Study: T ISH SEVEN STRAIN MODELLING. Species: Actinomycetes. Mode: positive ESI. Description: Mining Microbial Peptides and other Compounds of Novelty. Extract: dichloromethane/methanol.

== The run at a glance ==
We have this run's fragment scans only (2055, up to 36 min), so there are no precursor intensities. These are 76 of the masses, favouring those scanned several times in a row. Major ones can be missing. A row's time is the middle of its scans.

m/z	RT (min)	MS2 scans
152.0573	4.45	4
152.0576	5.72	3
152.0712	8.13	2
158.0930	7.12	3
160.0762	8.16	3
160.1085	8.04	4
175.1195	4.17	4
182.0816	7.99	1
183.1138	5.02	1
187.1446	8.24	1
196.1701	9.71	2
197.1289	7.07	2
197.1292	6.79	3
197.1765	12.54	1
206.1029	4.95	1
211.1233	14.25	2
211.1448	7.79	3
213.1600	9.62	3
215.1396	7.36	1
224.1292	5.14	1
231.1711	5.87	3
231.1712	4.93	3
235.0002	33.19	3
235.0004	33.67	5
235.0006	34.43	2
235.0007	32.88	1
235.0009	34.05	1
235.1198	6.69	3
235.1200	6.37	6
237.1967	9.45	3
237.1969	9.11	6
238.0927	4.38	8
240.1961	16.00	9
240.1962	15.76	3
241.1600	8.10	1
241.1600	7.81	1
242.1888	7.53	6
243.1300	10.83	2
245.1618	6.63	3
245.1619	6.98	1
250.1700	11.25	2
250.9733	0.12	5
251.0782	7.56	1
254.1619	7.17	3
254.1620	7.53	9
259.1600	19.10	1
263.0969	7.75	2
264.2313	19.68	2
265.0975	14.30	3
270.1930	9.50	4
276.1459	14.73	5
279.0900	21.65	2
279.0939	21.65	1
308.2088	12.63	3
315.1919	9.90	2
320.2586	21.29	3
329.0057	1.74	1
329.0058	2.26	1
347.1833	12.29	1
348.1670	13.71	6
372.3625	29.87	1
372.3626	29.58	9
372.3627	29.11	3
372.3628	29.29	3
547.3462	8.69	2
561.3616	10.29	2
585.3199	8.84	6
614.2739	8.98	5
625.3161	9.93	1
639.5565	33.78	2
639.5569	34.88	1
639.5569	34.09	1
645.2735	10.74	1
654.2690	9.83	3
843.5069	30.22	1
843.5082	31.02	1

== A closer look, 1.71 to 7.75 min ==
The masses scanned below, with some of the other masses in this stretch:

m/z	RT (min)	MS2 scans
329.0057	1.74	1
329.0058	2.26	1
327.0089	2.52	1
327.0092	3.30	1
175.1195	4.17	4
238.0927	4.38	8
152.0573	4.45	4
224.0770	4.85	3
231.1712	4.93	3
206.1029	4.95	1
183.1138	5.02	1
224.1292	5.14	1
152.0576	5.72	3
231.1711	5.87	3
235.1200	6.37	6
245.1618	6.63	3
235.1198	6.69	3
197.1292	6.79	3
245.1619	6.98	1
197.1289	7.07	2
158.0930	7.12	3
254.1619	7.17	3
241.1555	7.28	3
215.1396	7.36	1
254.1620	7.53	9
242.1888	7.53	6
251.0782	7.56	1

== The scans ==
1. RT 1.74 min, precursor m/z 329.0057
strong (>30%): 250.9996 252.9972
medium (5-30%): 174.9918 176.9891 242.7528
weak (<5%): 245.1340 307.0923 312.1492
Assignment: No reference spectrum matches. Formula candidates: C11H9N2O8S+ 0.30.

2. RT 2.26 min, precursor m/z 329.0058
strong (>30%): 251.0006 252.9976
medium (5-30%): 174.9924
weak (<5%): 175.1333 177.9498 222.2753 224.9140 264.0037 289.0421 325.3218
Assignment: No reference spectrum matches. Formula candidates: C9H12N2NaO6P2+ 0.12.

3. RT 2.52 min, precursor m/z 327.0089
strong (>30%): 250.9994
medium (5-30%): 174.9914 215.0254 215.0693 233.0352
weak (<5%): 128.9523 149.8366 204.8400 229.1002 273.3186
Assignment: Best ion formula, uncertain: C9H19Cl3O4P+.

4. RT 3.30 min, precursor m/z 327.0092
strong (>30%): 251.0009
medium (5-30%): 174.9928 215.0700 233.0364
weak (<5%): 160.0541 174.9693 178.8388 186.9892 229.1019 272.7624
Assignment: Best ion formula, uncertain: C9H19Cl3O4P+.

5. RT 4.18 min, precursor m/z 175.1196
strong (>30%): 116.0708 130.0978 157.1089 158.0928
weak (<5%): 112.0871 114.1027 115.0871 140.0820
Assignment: Likely Arginine, NC(N)=NCCCC(N)C(=O)O (C6H14N4O2, [M+H]+).
Peaks:
- m/z 158.0928 C6H12N3O2+ loss of NH3
- m/z 157.1089 C6H13N4O+ loss of H2O
- m/z 130.0978 C5H12N3O+ loss of CH3NO
- m/z 116.0708 C5H10NO2+ loss of CH5N3
- m/z 112.0871 C5H10N3+ loss of CH5NO2
Candidates for C6H14N4O2 [M+H]+, with the chance of each:
- Arginine, NC(N)=NCCCC(N)C(=O)O (0.88)
- not listed (0.12)

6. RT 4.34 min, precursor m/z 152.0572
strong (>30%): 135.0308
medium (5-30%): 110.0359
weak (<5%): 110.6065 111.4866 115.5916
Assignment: Composition C5H6N5O+; not identified further.
Peaks:
- m/z 135.0308 C5H3N4O+ loss of NH3
- m/z 110.0359 C4H4N3O+ loss of CH2N2

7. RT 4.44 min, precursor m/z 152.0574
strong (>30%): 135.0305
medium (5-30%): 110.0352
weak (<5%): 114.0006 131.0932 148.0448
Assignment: Composition C5H6N5O+; not identified further.
Peaks:
- m/z 135.0305 C5H3N4O+ loss of NH3
- m/z 110.0352 C4H4N3O+ loss of CH2N2

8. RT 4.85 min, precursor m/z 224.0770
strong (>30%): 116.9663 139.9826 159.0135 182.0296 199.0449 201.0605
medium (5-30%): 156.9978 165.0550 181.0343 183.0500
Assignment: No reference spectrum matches. No confident formula. Precursor loses C3H6 to 182.0296.

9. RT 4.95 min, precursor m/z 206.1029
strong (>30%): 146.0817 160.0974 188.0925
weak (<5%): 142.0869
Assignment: Composition C8H16NO5+; not identified further.
Peaks:
- m/z 188.0925 C8H14NO4+ loss of H2O
- m/z 160.0974 C7H14NO3+ loss of CH2O2
- m/z 146.0817 C6H12NO3+ loss of C2H4O2

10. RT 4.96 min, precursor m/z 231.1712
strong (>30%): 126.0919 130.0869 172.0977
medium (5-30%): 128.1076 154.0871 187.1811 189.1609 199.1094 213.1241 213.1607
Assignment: Ion C11H23N2O3+, likely [M+H]+ of C11H22N2O3; structure open.
Peaks:
- m/z 213.1607 C11H21N2O2+ loss of H2O
- m/z 187.1811 C10H23N2O+ loss of CO2
- m/z 172.0977 C8H14NO3+ loss of C3H9N
- m/z 154.0871 C8H12NO2+
- m/z 130.0869 C6H12NO2+ loss of C5H11NO
- m/z 128.1076 C7H14NO+ loss of C4H9NO2
- m/z 126.0919 C7H12NO+ loss of C4H11NO2
Candidates for C11H22N2O3 [M+H]+, with the chance of each:
- 2-acetamido-6-(propylamino)hexanoic acid, CCCNCCCCC(NC(C)=O)C(=O)O (0.08)
- 2-acetamido-6-(propan-2-ylamino)hexanoic acid, CC(=O)NC(CCCCNC(C)C)C(=O)O (0.03)
- not listed (0.89)

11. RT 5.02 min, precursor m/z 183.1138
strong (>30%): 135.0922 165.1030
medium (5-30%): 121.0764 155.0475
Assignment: Best ion formula, uncertain: C9H15N2O2+.
Peaks:
- m/z 165.1030 C9H13N2O+ loss of H2O
- m/z 135.0922 C8H11N2+ loss of CH4O2
- m/z 121.0764 C7H9N2+ loss of C2H6O2

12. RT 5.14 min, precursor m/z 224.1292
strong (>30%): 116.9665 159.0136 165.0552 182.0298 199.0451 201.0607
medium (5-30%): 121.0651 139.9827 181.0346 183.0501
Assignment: Best ion formula, uncertain: C12H18NO3+. This spectrum alone may not be enough to confirm it. Much of the strong signal is not assigned to this ion.

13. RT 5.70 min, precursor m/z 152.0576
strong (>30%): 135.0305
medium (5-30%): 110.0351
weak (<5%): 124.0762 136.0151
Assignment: Composition C5H6N5O+; not identified further. Likely class: Imidazopyrimidines.
Peaks:
- m/z 135.0305 C5H3N4O+ loss of NH3
- m/z 110.0351 C4H4N3O+ loss of CH2N2

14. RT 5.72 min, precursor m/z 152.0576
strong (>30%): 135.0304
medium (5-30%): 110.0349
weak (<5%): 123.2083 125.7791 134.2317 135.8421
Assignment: Best ion formula, uncertain: C5H6N5O+.
Peaks:
- m/z 135.0304 C5H3N4O+ loss of NH3
- m/z 110.0349 C4H4N3O+ loss of CH2N2

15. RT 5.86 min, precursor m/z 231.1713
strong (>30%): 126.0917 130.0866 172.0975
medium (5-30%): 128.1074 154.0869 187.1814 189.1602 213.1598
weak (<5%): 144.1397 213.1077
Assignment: Ion C11H23N2O3+, likely [M+H]+ of C11H22N2O3; structure open. Likely class: Carboxylic acids and derivatives.
Peaks:
- m/z 213.1598 C11H21N2O2+ loss of H2O
- m/z 189.1602 C9H21N2O2+ loss of C2H2O
- m/z 187.1814 C10H23N2O+ loss of CO2
- m/z 172.0975 C8H14NO3+ loss of C3H9N
- m/z 154.0869 C8H12NO2+
- m/z 130.0866 C6H12NO2+ loss of C5H11NO
- m/z 128.1074 C7H14NO+ loss of C4H9NO2
- m/z 126.0917 C7H12NO+ loss of C4H11NO2
Candidates for C11H22N2O3 [M+H]+, with the chance of each:
- 2-acetamido-6-(propylamino)hexanoic acid, CCCNCCCCC(NC(C)=O)C(=O)O (0.08)
- 2-acetamido-6-(propan-2-ylamino)hexanoic acid, CC(=O)NC(CCCCNC(C)C)C(=O)O (0.03)
- not listed (0.89)

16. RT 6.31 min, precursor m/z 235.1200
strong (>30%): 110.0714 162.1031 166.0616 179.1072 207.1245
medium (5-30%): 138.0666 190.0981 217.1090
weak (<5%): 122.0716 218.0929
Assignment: Level 3: C11H14N4O2 | [M+H]+ | Cyclo(his-pro) or isomer | O=C1NC(Cc2cnc[nH]2)C(=O)N2CCCC12.
Peaks:
- m/z 217.1090 C11H13N4O+ loss of H2O
- m/z 207.1245 C10H15N4O+ loss of CO
- m/z 190.0981 C10H12N3O+ loss of CH3NO
- m/z 166.0616 C7H8N3O2+ loss of C4H7N
- m/z 162.1031 C9H12N3+ loss of C2H3NO2
- m/z 138.0666 C6H8N3O+ loss of C5H7NO
- m/z 110.0714 C5H8N3+ loss of C6H7NO2

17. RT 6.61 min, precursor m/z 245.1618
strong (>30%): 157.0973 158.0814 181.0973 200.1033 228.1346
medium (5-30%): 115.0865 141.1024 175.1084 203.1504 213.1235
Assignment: Ion C10H21N4O3+, likely [M+H]+ of C10H20N4O3; structure open.
Peaks:
- m/z 228.1346 C10H18N3O3+ loss of NH3
- m/z 203.1504 C8H19N4O2+ loss of C2H2O
- m/z 200.1033 C8H14N3O3+ loss of C2H7N
- m/z 181.0973 C9H13N2O2+
- m/z 175.1084 C7H15N2O3+ loss of C3H6N2
- m/z 158.0814 C7H12NO3+ loss of C3H9N3
- m/z 157.0973 C7H13N2O2+ loss of C3H8N2O
- m/z 141.1024 C7H13N2O+ loss of C3H8N2O2
- m/z 115.0865 C5H11N2O+ loss of C5H10N2O2

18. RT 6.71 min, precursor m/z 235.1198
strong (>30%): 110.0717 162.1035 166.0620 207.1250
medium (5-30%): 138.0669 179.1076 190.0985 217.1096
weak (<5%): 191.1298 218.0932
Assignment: Tentative: Cyclo(his-pro) (C11H14N4O2, [M+H]+), O=C1NC(Cc2cnc[nH]2)C(=O)N2CCCC12, or a close isomer.
Peaks:
- m/z 217.1096 C11H13N4O+ loss of H2O
- m/z 207.1250 C10H15N4O+ loss of CO
- m/z 190.0985 C10H12N3O+ loss of CH3NO
- m/z 166.0620 C7H8N3O2+ loss of C4H7N
- m/z 110.0717 C5H8N3+ loss of C6H7NO2

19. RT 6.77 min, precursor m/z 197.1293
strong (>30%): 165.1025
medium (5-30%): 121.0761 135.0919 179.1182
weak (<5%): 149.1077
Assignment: Best ion formula, uncertain: C10H17N2O2+. A better scan would help confirm this.
Peaks:
- m/z 179.1182 C10H15N2O+ loss of H2O
- m/z 165.1025 C9H13N2O+ loss of CH4O
- m/z 135.0919 C8H11N2+ loss of C2H6O2
- m/z 121.0761 C7H9N2+ loss of C3H8O2
Candidates for C10H16N2O2 [M+H]+, with the chance of each:
- 2-[6-ethyl-5-(2-hydroxyethyl)pyrazin-2-yl]ethanol, CCc1nc(CCO)cnc1CCO (0.12)
- not listed (0.88)

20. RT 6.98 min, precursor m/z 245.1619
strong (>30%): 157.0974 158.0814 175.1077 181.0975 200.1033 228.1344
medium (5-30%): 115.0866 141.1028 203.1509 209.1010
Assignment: Ion C10H21N4O3+, likely [M+H]+ of C10H20N4O3; structure open. Likely class: Carboxylic acids and derivatives.
Peaks:
- m/z 228.1344 C10H18N3O3+ loss of NH3
- m/z 200.1033 C8H14N3O3+ loss of C2H7N
- m/z 181.0975 C9H13N2O2+
- m/z 175.1077 C7H15N2O3+ loss of C3H6N2
- m/z 158.0814 C7H12NO3+ loss of C3H9N3
- m/z 157.0974 C7H13N2O2+ loss of C3H8N2O
- m/z 141.1028 C7H13N2O+ loss of C3H8N2O2
- m/z 115.0866 C5H11N2O+ loss of C5H10N2O2

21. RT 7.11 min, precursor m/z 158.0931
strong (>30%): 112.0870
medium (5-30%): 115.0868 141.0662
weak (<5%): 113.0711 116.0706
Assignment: Ion C6H12N3O2+, likely [M+H]+ of C6H11N3O2; structure open.
Peaks:
- m/z 141.0662 C6H9N2O2+ loss of NH3
- m/z 116.0706 C5H10NO2+ loss of CH2N2
- m/z 115.0868 C5H11N2O+ loss of HNCO
- m/z 112.0870 C5H10N3+ loss of CH2O2
Candidates for C6H11N3O2 [M+H]+, with the chance of each:
- 2-amino-5-(cyanoamino)pentanoic acid, N#CNCCCC(N)C(=O)O (0.39)
- NC1=NCCCC(C(=O)O)N1 (0.10)
- not listed (0.51)

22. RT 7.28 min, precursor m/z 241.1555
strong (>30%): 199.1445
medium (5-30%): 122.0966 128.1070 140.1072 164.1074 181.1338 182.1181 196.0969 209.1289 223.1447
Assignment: Best ion formula, uncertain: C12H21N2O3+.
Peaks:
- m/z 223.1447 C12H19N2O2+ loss of H2O
- m/z 209.1289 C11H17N2O2+ loss of CH4O
- m/z 199.1445 C10H19N2O2+ loss of C2H2O
- m/z 196.0969 C10H14NO3+ loss of C2H7N
- m/z 164.1074 C10H14NO+ loss of C2H7NO2
- m/z 128.1070 C7H14NO+ loss of C5H7NO2
- m/z 122.0966 C8H12N+ loss of C4H9NO3

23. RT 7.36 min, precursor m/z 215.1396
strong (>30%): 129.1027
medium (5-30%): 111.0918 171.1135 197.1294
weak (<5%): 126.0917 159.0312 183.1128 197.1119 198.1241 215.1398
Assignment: Ion C10H19N2O3+, likely [M+H]+ of C10H18N2O3; structure open.
Peaks:
- m/z 215.1398 C10H19N2O3+ precursor
- m/z 197.1294 C10H17N2O2+ loss of H2O
- m/z 171.1135 C8H15N2O2+ loss of C2H4O
- m/z 129.1027 C6H13N2O+ loss of C4H6O2
- m/z 111.0918 C6H11N2+ loss of C4H8O3

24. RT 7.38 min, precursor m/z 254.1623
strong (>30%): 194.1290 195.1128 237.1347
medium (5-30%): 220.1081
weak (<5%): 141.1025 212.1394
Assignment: [M+H]+ of C11H19N5O2; a weak lead is Verpacamide A, NC(N)=NCCCC1NC(=O)C2CCCN2C1=O or something close to it.
Peaks:
- m/z 237.1347 C11H17N4O2+ loss of NH3
- m/z 212.1394 C10H18N3O2+ loss of CH2N2
- m/z 195.1128 C10H15N2O2+ loss of CH5N3
- m/z 194.1290 C10H16N3O+ loss of CH4N2O

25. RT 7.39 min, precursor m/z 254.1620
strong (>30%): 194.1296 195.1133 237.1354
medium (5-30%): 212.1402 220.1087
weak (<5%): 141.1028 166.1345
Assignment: [M+H]+ of C11H19N5O2; a weak lead is Verpacamide A, NC(N)=NCCCC1NC(=O)C2CCCN2C1=O or something close to it.
Peaks:
- m/z 237.1354 C11H17N4O2+ loss of NH3
- m/z 212.1402 C10H18N3O2+ loss of CH2N2
- m/z 195.1133 C10H15N2O2+ loss of CH5N3
- m/z 194.1296 C10H16N3O+ loss of CH4N2O

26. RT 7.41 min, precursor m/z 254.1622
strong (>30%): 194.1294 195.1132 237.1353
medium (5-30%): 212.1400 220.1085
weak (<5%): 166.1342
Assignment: [M+H]+ of C11H19N5O2; a weak lead is Verpacamide A, NC(N)=NCCCC1NC(=O)C2CCCN2C1=O or something close to it. Likely class: Carboxylic acids and derivatives.
Peaks:
- m/z 237.1353 C11H17N4O2+ loss of NH3
- m/z 212.1400 C10H18N3O2+ loss of CH2N2
- m/z 195.1132 C10H15N2O2+ loss of CH5N3
- m/z 194.1294 C10H16N3O+ loss of CH4N2O

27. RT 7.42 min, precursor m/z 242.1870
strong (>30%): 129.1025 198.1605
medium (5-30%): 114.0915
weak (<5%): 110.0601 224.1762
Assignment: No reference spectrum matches. Formula candidates: C12H24N3O2+ 0.78. If right, neutral C12H23N3O2, [M+H]+. Under C12H24N3O2+: assigned product ions: 198.1605 C10H20N3O+, 129.1025 C6H13N2O+, 114.0915 C6H12NO+.

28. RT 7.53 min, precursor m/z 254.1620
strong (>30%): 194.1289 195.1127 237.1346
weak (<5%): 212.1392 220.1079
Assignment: [M+H]+ of C11H19N5O2; a weak lead is Verpacamide A, NC(N)=NCCCC1NC(=O)C2CCCN2C1=O or something close to it. Likely class: Carboxylic acids and derivatives.
Peaks:
- m/z 237.1346 C11H17N4O2+ loss of NH3
- m/z 195.1127 C10H15N2O2+ loss of CH5N3
- m/z 194.1289 C10H16N3O+ loss of CH4N2O

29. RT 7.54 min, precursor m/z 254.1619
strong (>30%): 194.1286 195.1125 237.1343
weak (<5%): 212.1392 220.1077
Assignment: [M+H]+ of C11H19N5O2; a weak lead is Verpacamide A, NC(N)=NCCCC1NC(=O)C2CCCN2C1=O or something close to it. Likely class: Carboxylic acids and derivatives.
Peaks:
- m/z 237.1343 C11H17N4O2+ loss of NH3
- m/z 195.1125 C10H15N2O2+ loss of CH5N3
- m/z 194.1286 C10H16N3O+ loss of CH4N2O

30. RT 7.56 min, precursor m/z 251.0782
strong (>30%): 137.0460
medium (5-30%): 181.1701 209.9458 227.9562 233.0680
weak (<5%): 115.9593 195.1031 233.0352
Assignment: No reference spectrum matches. Formula candidates: C8H16N2O5P+ 0.44; C10H11N4O4+ 0.43.

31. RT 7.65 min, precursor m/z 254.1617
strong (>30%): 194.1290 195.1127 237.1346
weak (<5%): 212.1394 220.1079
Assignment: [M+H]+ of C11H19N5O2; a weak lead is Verpacamide A, NC(N)=NCCCC1NC(=O)C2CCCN2C1=O or something close to it.
Peaks:
- m/z 237.1346 C11H17N4O2+ loss of NH3
- m/z 212.1394 C10H18N3O2+ loss of CH2N2
- m/z 195.1127 C10H15N2O2+ loss of CH5N3
- m/z 194.1290 C10H16N3O+ loss of CH4N2O

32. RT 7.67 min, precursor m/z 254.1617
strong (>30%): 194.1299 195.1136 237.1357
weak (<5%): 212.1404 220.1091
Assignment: [M+H]+ of C11H19N5O2; a weak lead is Verpacamide A, NC(N)=NCCCC1NC(=O)C2CCCN2C1=O or something close to it.
Peaks:
- m/z 237.1357 C11H17N4O2+ loss of NH3
- m/z 195.1136 C10H15N2O2+ loss of CH5N3
- m/z 194.1299 C10H16N3O+ loss of CH4N2O

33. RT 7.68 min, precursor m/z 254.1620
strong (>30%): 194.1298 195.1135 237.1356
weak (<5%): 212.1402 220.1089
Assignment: [M+H]+ of C11H19N5O2; a weak lead is Verpacamide A, NC(N)=NCCCC1NC(=O)C2CCCN2C1=O or something close to it.
Peaks:
- m/z 237.1356 C11H17N4O2+ loss of NH3
- m/z 195.1135 C10H15N2O2+ loss of CH5N3
- m/z 194.1298 C10H16N3O+ loss of CH4N2O

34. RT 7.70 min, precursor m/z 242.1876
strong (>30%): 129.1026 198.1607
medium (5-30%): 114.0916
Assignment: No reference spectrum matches. Formula candidates: C12H24N3O2+ 0.55. If right, neutral C12H23N3O2, [M+H]+. Under C12H24N3O2+: assigned ions: 129.1026 C6H13N2O+, 114.0916 C6H12NO+.

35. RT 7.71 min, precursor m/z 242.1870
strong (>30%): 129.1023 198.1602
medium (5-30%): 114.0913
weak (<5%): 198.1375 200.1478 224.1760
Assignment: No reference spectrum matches. Formula candidates: C12H24N3O2+ 0.76. If right, neutral C12H23N3O2, [M+H]+. Under C12H24N3O2+: fragment formulas: 198.1602 C10H20N3O+, 129.1023 C6H13N2O+, 114.0913 C6H12NO+.

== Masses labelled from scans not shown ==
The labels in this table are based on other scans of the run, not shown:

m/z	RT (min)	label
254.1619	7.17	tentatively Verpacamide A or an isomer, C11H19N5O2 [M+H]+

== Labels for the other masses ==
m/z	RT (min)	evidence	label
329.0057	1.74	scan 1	unlabelled
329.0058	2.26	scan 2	unlabelled
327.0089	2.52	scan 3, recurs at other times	tentatively C9H19Cl3O4P+ (perhaps background, or a peak's tail)
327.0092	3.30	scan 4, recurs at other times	tentatively C9H19Cl3O4P+ (perhaps background, or a peak's tail)
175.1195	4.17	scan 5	likely Arginine, C6H14N4O2 [M+H]+
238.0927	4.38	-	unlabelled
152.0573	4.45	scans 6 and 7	C5H6N5O+
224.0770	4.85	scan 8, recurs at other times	unlabelled (perhaps background, or a peak's tail)
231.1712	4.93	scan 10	probably C11H22N2O3 [M+H]+
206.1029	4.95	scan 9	C8H16NO5+
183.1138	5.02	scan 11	tentatively C9H15N2O2+
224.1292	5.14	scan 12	tentatively C12H18NO3+ (the spectrum may be mixed)
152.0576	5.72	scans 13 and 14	C5H6N5O+
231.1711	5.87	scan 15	probably C11H22N2O3 [M+H]+
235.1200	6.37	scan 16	tentatively Cyclo(his-pro) or an isomer, C11H14N4O2 [M+H]+
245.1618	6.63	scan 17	probably C10H20N4O3 [M+H]+
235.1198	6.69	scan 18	tentatively Cyclo(his-pro) or an isomer, C11H14N4O2 [M+H]+
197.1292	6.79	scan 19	tentatively C10H17N2O2+
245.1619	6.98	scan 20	probably C10H20N4O3 [M+H]+
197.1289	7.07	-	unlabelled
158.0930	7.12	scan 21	probably C6H11N3O2 [M+H]+
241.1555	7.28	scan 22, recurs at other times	tentatively C12H21N2O3+ (perhaps background, or a peak's tail)
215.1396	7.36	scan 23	probably C10H18N2O3 [M+H]+
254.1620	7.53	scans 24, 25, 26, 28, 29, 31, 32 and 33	tentatively Verpacamide A or an isomer, C11H19N5O2 [M+H]+
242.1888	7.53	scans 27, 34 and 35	unlabelled
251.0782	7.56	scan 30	unlabelled